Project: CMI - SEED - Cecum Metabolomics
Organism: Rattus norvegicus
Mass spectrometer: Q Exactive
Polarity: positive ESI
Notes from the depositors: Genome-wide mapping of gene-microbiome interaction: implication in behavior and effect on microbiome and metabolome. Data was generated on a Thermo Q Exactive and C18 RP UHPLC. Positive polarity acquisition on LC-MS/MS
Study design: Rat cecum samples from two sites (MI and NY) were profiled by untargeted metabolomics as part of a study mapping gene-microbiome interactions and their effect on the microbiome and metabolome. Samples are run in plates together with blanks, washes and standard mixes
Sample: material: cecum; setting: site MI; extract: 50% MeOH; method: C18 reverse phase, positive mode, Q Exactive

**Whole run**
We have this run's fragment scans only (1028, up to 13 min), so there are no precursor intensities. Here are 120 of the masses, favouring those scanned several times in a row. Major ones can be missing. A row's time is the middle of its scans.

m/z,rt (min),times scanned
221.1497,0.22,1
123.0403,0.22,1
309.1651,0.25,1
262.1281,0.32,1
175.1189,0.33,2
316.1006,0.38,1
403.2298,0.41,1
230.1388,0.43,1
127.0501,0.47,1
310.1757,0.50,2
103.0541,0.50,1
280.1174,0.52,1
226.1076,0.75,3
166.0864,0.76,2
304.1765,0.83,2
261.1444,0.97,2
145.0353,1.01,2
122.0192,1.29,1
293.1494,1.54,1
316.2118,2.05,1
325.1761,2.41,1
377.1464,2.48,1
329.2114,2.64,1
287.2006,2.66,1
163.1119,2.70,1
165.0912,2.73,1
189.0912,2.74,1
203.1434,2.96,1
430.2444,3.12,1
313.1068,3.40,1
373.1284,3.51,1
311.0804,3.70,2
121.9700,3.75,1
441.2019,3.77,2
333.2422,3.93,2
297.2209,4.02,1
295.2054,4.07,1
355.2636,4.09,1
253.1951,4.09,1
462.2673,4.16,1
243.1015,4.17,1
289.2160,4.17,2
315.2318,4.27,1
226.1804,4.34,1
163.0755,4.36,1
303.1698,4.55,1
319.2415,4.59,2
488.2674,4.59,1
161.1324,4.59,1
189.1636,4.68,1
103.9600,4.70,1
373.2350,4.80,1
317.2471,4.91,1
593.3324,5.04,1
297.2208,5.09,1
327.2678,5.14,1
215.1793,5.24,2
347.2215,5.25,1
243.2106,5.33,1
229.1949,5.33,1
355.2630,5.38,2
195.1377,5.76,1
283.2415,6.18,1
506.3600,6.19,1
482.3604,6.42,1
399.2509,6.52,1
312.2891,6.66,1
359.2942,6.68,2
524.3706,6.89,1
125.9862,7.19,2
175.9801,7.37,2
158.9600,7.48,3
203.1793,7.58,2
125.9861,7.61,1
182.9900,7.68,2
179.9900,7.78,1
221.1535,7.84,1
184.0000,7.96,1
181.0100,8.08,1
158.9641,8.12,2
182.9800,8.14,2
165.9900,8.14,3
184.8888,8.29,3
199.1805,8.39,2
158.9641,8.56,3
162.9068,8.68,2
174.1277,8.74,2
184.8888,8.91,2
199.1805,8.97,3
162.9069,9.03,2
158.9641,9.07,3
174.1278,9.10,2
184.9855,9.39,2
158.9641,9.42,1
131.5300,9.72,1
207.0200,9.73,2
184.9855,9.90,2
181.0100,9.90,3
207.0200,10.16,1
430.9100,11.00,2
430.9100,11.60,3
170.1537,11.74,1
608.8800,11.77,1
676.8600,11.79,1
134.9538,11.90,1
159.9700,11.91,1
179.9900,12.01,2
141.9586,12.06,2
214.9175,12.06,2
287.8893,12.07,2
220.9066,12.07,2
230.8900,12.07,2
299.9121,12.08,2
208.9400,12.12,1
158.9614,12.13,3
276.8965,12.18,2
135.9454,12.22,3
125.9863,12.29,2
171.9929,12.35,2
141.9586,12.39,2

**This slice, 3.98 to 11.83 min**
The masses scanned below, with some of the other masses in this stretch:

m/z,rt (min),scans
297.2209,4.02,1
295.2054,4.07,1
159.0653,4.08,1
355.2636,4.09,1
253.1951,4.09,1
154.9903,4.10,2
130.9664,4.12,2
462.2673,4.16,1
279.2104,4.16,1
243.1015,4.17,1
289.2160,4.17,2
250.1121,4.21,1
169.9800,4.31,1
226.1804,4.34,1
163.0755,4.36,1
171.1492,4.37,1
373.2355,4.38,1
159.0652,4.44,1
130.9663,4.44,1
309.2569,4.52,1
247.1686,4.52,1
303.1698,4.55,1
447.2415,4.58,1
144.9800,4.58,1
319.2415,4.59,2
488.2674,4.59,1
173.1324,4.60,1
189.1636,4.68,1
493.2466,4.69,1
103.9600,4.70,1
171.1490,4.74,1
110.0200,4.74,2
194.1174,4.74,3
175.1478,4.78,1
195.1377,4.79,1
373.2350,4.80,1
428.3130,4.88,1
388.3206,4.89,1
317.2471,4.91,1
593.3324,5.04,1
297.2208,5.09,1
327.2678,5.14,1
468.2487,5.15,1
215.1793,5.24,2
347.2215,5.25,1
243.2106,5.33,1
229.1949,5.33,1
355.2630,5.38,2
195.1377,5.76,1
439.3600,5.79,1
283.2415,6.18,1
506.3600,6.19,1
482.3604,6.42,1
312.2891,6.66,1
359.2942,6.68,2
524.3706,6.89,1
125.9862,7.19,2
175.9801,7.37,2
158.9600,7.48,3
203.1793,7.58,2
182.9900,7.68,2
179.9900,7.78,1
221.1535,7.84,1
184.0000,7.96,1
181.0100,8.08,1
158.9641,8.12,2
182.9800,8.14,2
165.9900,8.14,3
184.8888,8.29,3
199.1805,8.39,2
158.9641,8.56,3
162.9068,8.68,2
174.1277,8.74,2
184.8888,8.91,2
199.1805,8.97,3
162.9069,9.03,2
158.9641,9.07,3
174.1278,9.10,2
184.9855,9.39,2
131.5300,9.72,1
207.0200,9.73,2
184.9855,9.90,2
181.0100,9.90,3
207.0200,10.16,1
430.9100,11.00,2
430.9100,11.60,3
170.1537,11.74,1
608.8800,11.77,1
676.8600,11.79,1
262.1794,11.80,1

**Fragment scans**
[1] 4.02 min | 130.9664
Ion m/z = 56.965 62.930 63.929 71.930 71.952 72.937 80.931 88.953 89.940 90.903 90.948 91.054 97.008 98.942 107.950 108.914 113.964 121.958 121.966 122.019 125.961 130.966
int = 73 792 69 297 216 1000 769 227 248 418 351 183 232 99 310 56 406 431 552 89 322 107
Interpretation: Likely inorganic or metal-containing ion. Confidence 0.80.

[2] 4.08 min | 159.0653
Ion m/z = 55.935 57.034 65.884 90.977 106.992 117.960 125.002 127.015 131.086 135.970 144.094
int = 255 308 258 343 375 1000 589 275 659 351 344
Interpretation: Tentative composition C7H11O4+. A better scan would help confirm this.

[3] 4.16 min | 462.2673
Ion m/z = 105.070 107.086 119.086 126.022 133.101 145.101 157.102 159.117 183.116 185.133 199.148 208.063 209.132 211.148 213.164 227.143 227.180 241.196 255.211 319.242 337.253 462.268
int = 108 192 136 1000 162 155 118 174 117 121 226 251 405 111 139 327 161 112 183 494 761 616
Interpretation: Tentative composition C26H40NO4S+. Confidence 0.64.
Fragment ions:
  462.268 C26H40NO4S+ precursor
  337.253 C24H33O+
  319.242 C24H31+
  255.211 C19H27+
  241.196 C18H25+
  227.180 C17H23+
  227.143 C16H19O+
  213.164 C16H21+
  211.148 C16H19+
  209.132 C16H17+
  208.063 C7H14NO4S+
  199.148 C15H19+
  185.133 C14H17+
  183.116 C14H15+
  159.117 C12H15+
  157.102 C12H13+
  145.101 C11H13+
  133.101 C10H13+
  126.022 C2H8NO3S+
  119.086 C9H11+
  107.086 C8H11+
  105.070 C8H9+

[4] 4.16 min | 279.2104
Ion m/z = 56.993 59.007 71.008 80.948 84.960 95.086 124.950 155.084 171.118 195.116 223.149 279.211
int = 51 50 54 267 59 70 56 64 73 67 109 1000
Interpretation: Tentative composition C21H27+. A better scan would help confirm this.

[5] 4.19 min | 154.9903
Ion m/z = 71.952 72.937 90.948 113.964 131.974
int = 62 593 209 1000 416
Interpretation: Likely inorganic or metal-containing ion. Confidence 0.80.

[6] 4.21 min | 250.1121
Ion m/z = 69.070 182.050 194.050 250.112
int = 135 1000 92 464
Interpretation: [M+H]+ of C11H15N5S; best candidate, uncertain: N-(3-methylbut-2-enyl)-2-methylsulfanyl-7H-purin-6-amine, CSc1nc(NCC=C(C)C)c2[nH]cnc2n1. Confidence 0.62.
Structure candidates for C11H15N5S [M+H]+, most likely first:
  N-(3-methylbut-2-enyl)-2-methylsulfanyl-7H-purin-6-amine, CSc1nc(NCC=C(C)C)c2[nH]cnc2n1, p=0.62
  none of these, p=0.38
Fragment ions:
  250.112 C11H16N5S+ precursor
  194.050 C7H8N5S+
  182.050 C6H8N5S+
  69.070 C5H9+

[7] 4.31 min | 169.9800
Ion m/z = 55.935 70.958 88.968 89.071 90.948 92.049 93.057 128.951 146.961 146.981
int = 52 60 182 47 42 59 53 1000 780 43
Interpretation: Likely inorganic or metal-containing ion. Confidence 0.80.

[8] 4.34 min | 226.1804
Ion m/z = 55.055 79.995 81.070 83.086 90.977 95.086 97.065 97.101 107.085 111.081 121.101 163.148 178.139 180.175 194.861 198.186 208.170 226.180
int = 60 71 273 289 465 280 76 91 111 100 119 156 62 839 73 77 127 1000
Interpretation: Composition C13H24NO2+; not identified further. A better scan would help confirm this. Confidence 0.92.
Fragment ions:
  226.180 C13H24NO2+ precursor
  208.170 C13H22NO+
  198.186 C12H24NO+
  180.175 C12H22N+
  163.148 C12H19+
  121.101 C9H13+
  111.081 C7H11O+
  107.085 C8H11+
  97.101 C7H13+
  97.065 C6H9O+
  95.086 C7H11+
  83.086 C6H11+
  81.070 C6H9+
  55.055 C4H7+

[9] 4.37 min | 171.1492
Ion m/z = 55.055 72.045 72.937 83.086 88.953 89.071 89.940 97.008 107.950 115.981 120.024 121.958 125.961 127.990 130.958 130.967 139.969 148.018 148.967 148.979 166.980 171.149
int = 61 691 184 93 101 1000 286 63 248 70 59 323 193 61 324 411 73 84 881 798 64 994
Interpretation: C9H19N2O+; most likely C9H18N2O as [M+H]+. No structure assigned. Some main peaks are unassigned, so the spectrum may be mixed.

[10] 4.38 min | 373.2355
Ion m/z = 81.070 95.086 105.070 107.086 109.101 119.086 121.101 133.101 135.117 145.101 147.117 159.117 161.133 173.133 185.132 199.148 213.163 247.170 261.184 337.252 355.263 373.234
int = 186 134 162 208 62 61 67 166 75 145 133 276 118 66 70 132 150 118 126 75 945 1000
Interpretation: Tentative composition C21H34NaO4+. Confidence 0.50.
Structure candidates for C21H34O4 [M+Na]+, most likely first:
  Tetrahydrocorticosterone, CC12CC(O)C3C(CCC4CC(O)CCC43C)C1CCC2C(=O)CO, p=0.38
  none of these, p=0.62
Fragment ions:
  373.234 C21H34NaO4+ precursor
  261.184 C17H25O2+
  247.170 C16H23O2+
  213.163 C16H21+
  199.148 C15H19+
  185.132 C14H17+
  173.133 C13H17+
  161.133 C12H17+
  159.117 C12H15+
  147.117 C11H15+
  145.101 C11H13+
  135.117 C10H15+
  133.101 C10H13+
  121.101 C9H13+
  119.086 C9H11+
  109.101 C8H13+
  107.086 C8H11+
  105.070 C8H9+
  95.086 C7H11+
  81.070 C6H9+

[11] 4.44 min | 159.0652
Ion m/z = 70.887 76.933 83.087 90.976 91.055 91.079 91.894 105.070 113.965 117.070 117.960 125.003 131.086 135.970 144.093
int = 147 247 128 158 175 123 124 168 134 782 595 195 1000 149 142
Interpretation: Likely inorganic or metal-containing ion. A better scan would help confirm this. Confidence 0.78.

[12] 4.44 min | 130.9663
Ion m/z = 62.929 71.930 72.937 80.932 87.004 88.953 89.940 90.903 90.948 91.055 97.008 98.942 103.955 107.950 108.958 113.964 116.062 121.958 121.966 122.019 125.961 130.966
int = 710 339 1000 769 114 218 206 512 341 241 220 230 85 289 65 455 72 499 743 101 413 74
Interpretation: Likely inorganic or metal-containing ion. Confidence 0.80.

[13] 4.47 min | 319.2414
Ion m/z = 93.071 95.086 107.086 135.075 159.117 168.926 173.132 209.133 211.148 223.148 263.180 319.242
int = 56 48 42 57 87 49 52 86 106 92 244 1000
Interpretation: Tentative composition C24H31+. Confidence 0.77.
Fragment ions:
  319.242 C24H31+ precursor
  263.180 C20H23+
  223.148 C17H19+
  211.148 C16H19+
  209.133 C16H17+
  173.132 C13H17+
  159.117 C12H15+
  107.086 C8H11+
  95.086 C7H11+
  93.071 C7H9+

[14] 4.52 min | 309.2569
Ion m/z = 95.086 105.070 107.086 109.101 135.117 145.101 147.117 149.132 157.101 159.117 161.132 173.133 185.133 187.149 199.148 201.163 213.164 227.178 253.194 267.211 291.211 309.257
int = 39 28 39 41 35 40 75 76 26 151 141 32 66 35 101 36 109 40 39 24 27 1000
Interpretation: Tentative composition C23H33+. Possibly formed in the source. Confidence 0.85.
Fragment ions:
  309.257 C23H33+ precursor
  267.211 C20H27+
  227.178 C17H23+
  213.164 C16H21+
  201.163 C15H21+
  199.148 C15H19+
  187.149 C14H19+
  185.133 C14H17+
  173.133 C13H17+
  161.132 C12H17+
  159.117 C12H15+
  157.101 C12H13+
  149.132 C11H17+
  147.117 C11H15+
  145.101 C11H13+
  135.117 C10H15+
  109.101 C8H13+
  107.086 C8H11+
  105.070 C8H9+
  95.086 C7H11+

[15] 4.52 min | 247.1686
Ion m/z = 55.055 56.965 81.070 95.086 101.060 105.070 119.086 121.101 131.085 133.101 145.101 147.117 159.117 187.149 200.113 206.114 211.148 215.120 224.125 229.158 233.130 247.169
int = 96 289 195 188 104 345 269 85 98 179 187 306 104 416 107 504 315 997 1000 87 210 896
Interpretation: Composition C16H23O2+; not identified further.

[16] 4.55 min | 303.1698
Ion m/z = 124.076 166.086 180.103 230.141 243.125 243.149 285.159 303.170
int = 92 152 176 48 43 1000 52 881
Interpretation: [M+H]+ of C17H22N2O3; a weak lead is CCC1=C(C)C(=O)NC1=Cc1[nH]c(C)c(CCC(=O)O)c1C or something close to it. Confidence 0.52.
Structure candidates for C17H22N2O3 [M+H]+, most likely first:
  CCC1=C(C)C(=O)NC1=Cc1[nH]c(C)c(CCC(=O)O)c1C, p=0.29
  CCC1=C(CC)C(=Cc2[nH]cc(CCC(=O)O)c2C)NC1=O, p=0.05
  CCC1=C(C)C(=O)NC1=Cc1cc(C)c(CCCC(=O)O)[nH]1, p=0.04
  none of these, p=0.62
Fragment ions:
  303.170 C17H23N2O3+ precursor
  285.159 C17H21N2O2+
  243.149 C15H19N2O+
  180.103 C10H14NO2+
  166.086 C9H12NO2+
  124.076 C7H10NO+

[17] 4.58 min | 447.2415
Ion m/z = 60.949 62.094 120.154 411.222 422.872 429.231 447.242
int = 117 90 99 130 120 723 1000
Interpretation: Candidate ion formulas, none certain: C23H35N4O3S+, score 0.09. Neutral losses: H2O to 429.231, 2 H2O to 411.222.

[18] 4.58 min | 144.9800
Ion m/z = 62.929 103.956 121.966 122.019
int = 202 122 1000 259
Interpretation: Likely inorganic or metal-containing ion. Confidence 0.80.

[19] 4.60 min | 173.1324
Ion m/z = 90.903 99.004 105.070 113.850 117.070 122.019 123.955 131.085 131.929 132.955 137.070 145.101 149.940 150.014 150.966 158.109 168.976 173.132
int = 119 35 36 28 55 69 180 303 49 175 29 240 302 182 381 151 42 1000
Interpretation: Composition C13H17+; not identified further. A better scan would help confirm this.

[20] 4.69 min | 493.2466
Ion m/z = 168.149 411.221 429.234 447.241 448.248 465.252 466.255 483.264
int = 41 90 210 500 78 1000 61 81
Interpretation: Neutral losses: CO to 465.252, CH2O2 to 447.241.

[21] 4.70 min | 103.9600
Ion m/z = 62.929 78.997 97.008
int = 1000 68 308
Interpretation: Likely inorganic or metal-containing ion. Confidence 0.80.

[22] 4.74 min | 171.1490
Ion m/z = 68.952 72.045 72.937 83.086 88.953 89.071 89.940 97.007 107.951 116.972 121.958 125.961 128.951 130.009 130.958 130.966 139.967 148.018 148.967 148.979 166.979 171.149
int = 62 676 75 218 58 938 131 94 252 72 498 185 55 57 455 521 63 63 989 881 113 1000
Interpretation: C9H19N2O+; most likely C9H18N2O as [M+H]+. No structure assigned. Some main peaks are unassigned, so the spectrum may be mixed.

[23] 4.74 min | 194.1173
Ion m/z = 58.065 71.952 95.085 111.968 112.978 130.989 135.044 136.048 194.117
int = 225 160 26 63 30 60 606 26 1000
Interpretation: C11H16NO2+; most likely C11H16NO2 as [M]+. No structure assigned. Confidence 0.80.
Structure candidates for C11H16NO2 [M]+, most likely first:
  (4-carboxyphenyl)methyl-trimethylazanium, C[N+](C)(C)Cc1ccc(C(=O)O)cc1, p=0.48
  (3-carboxyphenyl)methyl-trimethylazanium, C[N+](C)(C)Cc1cccc(C(=O)O)c1, p=0.03
  none of these, p=0.49
Fragment ions:
  194.117 C11H16NO2+ precursor
  135.044 C8H7O2+
  95.085 C7H11+
  58.065 C3H8N+

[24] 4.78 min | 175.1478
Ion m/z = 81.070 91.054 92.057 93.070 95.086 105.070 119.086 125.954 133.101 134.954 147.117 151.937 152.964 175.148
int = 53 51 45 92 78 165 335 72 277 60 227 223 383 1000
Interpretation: Composition C13H19+; not identified further. Confidence 1.00.
Fragment ions:
  175.148 C13H19+ precursor
  147.117 C11H15+
  133.101 C10H13+
  119.086 C9H11+
  105.070 C8H9+
  95.086 C7H11+
  93.070 C7H9+
  91.054 C7H7+
  81.070 C6H9+

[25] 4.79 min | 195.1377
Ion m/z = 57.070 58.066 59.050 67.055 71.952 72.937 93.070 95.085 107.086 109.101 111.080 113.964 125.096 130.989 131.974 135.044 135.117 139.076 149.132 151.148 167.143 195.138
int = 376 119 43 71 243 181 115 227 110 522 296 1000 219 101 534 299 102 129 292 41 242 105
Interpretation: C12H19O2+; most likely C12H18O2 as [M+H]+. No structure assigned. Confidence 0.73.
Fragment ions:
  195.138 C12H19O2+ precursor
  167.143 C11H19O+
  151.148 C11H19+
  149.132 C11H17+
  139.076 C8H11O2+
  135.117 C10H15+
  125.096 C8H13O+
  111.080 C7H11O+
  109.101 C8H13+
  107.086 C8H11+
  95.085 C7H11+
  93.070 C7H9+
  67.055 C5H7+
  59.050 C3H7O+
  57.070 C4H9+

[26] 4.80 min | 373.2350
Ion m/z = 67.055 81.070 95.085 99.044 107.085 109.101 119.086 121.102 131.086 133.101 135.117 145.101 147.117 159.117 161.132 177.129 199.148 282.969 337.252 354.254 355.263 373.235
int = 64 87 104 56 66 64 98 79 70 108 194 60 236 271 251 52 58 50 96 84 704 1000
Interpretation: Tentative composition C21H34NaO4+. Confidence 0.50.
Structure candidates for C21H34O4 [M+Na]+, most likely first:
  Tetrahydrocorticosterone, CC12CC(O)C3C(CCC4CC(O)CCC43C)C1CCC2C(=O)CO, p=0.38
  none of these, p=0.62
Fragment ions:
  373.235 C21H34NaO4+ precursor
  199.148 C15H19+
  161.132 C12H17+
  159.117 C12H15+
  147.117 C11H15+
  145.101 C11H13+
  135.117 C10H15+
  133.101 C10H13+
  131.086 C10H11+
  121.102 C9H13+
  119.086 C9H11+
  109.101 C8H13+
  107.085 C8H11+
  99.044 C5H7O2+
  95.085 C7H11+
  81.070 C6H9+
  67.055 C5H7+

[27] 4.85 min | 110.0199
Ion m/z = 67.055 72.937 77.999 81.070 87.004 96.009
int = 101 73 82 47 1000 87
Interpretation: Likely inorganic or metal-containing ion. A better scan would help confirm this. Confidence 0.90.

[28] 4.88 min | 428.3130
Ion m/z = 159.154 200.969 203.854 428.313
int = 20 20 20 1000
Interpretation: Tentative composition C25H43NNaO3+. Another ion of the same compound would help confirm this.

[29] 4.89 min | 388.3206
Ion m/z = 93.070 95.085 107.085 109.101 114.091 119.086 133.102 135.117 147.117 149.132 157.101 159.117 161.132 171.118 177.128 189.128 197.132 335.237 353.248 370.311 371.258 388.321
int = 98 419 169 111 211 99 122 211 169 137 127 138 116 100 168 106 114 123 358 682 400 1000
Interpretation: C25H42NO2+; most likely C25H41NO2 as [M+H]+. No structure assigned. Confidence 0.76.
Structure candidates, most likely first:
  CNC(=O)CCC(C)C1CCC2C3CC=C4CC(O)CCC4(C)C3CCC12C as [M+H]+, p=0.45
  CN(C)C(=O)CCCC1CCC2C3CC=C4CC(O)CCC4(C)C3CCC12C as [M+H]+, p=0.06
  CNC1CCC2(C)C(C1)CC(O)C1C2CCC2(C)C(C(C)CCC(=O)O)CCC12 as [M+H-H2O]+, p=0.04
  CC(CC(=O)N(C)C)C1CCC2C3C(O)CC4CC(O)CCC4(C)C3CCC12C as [M+H-H2O]+ (in silico), p=0.04
  none of these, p=0.41
Fragment ions:
  388.321 C25H42NO2+ precursor
  370.311 C25H40NO+
  197.132 C15H17+
  189.128 C13H17O+
  177.128 C12H17O+
  161.132 C12H17+
  159.117 C12H15+
  157.101 C12H13+
  149.132 C11H17+
  147.117 C11H15+
  135.117 C10H15+
  133.102 C10H13+
  119.086 C9H11+
  114.091 C6H12NO+
  109.101 C8H13+
  107.085 C8H11+
  95.085 C7H11+
  93.070 C7H9+

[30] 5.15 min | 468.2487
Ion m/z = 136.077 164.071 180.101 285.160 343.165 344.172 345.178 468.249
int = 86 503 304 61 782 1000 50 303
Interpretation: Candidate ion formulas, none certain: C26H34N3O5+, score 0.80. The first would be C26H33N3O5 as [M+H]+. Assuming C26H34N3O5+: peaks explained: 343.165 C19H23N2O4+, 285.160 C17H21N2O2+, 180.101 C10H14NO2+, 164.071 C9H10NO2+, 136.077 C8H10NO+.

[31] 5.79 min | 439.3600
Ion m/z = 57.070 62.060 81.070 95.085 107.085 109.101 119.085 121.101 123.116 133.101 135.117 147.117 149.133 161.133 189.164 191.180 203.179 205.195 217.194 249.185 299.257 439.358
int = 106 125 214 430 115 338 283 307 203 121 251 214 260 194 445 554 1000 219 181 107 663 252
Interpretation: Small ions: 161.133 C12H17+, 149.133 C11H17+, 147.117 C11H15+, 135.117 C10H15+, 133.101 C10H13+, 123.116 C9H15+, 121.101 C9H13+, 119.085 C9H11+, 109.101 C8H13+, 107.085 C8H11+, 95.085 C7H11+, 81.070 C6H9+, 62.060 C2H8NO+, 57.070 C4H9+.

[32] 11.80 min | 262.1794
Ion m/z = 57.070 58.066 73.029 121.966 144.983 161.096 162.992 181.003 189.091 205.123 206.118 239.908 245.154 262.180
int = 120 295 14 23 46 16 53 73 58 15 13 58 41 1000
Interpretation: C16H24NO2+; most likely C16H23NO2 as [M+H]+. No structure assigned. A better scan would help confirm this. Confidence 0.73.
Structure candidates for C16H25NO3 [M+H-H2O]+, most likely first:
  Axomadol, COc1cccc(C2(O)CC(O)CCC2CN(C)C)c1, p=0.13
  none of these, p=0.87
Fragment ions:
  262.180 C16H24NO2+ precursor
  245.154 C16H21O2+
  206.118 C12H16NO2+
  205.123 C13H17O2+
  189.091 C12H13O2+
  161.096 C11H13O+
  73.029 C3H5O2+
  58.066 C3H8N+
  57.070 C4H9+

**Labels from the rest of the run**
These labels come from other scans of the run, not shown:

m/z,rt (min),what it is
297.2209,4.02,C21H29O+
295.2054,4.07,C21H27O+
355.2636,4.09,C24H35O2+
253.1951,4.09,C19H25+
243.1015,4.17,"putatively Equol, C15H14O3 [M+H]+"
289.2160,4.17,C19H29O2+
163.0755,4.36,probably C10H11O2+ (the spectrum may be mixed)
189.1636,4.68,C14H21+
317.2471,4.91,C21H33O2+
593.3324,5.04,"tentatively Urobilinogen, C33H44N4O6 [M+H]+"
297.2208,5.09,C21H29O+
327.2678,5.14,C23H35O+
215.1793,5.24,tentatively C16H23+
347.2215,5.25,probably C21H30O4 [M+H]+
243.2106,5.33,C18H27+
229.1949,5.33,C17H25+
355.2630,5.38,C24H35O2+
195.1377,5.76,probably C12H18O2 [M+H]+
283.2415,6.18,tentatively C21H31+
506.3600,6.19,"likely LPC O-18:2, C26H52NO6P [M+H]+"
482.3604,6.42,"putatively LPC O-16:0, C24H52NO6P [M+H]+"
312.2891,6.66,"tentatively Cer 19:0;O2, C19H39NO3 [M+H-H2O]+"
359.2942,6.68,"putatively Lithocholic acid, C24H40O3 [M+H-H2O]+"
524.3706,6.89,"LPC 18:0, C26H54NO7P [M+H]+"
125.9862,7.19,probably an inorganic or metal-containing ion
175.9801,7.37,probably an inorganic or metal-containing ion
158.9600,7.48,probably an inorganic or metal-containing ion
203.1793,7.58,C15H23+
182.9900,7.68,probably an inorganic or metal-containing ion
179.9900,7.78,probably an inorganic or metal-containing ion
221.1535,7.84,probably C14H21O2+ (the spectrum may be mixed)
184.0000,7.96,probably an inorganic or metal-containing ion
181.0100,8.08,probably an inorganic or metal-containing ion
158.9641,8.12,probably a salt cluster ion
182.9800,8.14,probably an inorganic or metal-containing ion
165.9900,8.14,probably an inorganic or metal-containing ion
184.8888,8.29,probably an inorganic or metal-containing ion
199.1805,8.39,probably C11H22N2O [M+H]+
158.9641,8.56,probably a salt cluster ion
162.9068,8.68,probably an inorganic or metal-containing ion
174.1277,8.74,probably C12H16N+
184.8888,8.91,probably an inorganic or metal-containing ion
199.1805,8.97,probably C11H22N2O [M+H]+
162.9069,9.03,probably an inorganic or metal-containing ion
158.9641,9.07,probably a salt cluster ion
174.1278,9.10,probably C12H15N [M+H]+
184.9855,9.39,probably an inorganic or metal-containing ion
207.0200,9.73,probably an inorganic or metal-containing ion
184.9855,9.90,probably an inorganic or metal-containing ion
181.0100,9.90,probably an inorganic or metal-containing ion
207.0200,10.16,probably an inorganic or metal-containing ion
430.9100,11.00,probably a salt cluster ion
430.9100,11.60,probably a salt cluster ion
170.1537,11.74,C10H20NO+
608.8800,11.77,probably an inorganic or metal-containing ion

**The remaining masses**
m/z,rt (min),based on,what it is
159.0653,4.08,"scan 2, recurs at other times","tentatively C7H11O4+ (perhaps background, or a peak's tail)"
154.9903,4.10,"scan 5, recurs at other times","probably an inorganic or metal-containing ion (perhaps background, or a peak's tail)"
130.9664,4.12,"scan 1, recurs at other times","probably an inorganic or metal-containing ion (perhaps background, or a peak's tail)"
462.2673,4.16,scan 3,tentatively C26H40NO4S+
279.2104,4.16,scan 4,tentatively C21H27+
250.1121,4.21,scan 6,"tentatively N-(3-methylbut-2-enyl)-2-methylsulfanyl-7H-purin-6-amine, C11H15N5S [M+H]+"
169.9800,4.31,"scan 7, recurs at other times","probably an inorganic or metal-containing ion (perhaps background, or a peak's tail)"
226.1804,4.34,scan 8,probably C13H24NO2+
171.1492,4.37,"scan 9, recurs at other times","probably C9H18N2O [M+H]+ (the spectrum may be mixed) (perhaps background, or a peak's tail)"
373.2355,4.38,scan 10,tentatively C21H34NaO4+
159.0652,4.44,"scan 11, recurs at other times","probably an inorganic or metal-containing ion (perhaps background, or a peak's tail)"
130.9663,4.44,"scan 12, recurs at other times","probably an inorganic or metal-containing ion (perhaps background, or a peak's tail)"
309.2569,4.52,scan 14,tentatively C23H33+
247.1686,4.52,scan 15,probably C16H23O2+
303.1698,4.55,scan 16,"tentatively CCC1=C(C)C(=O)NC1=Cc1[nH]c(C)c(CCC(=O)O)c1C or an isomer, C17H22N2O3 [M+H]+"
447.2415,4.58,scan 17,no label
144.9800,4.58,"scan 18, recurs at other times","probably an inorganic or metal-containing ion (perhaps background, or a peak's tail)"
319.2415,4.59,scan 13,tentatively C24H31+
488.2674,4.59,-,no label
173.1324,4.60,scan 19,probably C13H17+
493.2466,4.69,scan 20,no label
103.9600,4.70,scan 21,probably an inorganic or metal-containing ion
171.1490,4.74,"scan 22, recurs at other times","probably C9H18N2O [M+H]+ (the spectrum may be mixed) (perhaps background, or a peak's tail)"
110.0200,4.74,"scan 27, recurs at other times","probably an inorganic or metal-containing ion (perhaps background, or a peak's tail)"
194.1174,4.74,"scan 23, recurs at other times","probably C11H16NO2 [M]+ (perhaps background, or a peak's tail)"
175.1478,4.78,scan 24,C13H19+
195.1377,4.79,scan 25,probably C12H18O2 [M+H]+
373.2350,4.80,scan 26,tentatively C21H34NaO4+
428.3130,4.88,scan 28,tentatively C25H43NNaO3+
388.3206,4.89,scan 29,probably C25H41NO2 [M+H]+
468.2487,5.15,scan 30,no label
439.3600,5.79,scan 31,no label
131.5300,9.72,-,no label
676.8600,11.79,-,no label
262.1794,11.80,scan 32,probably C16H23NO2 [M+H]+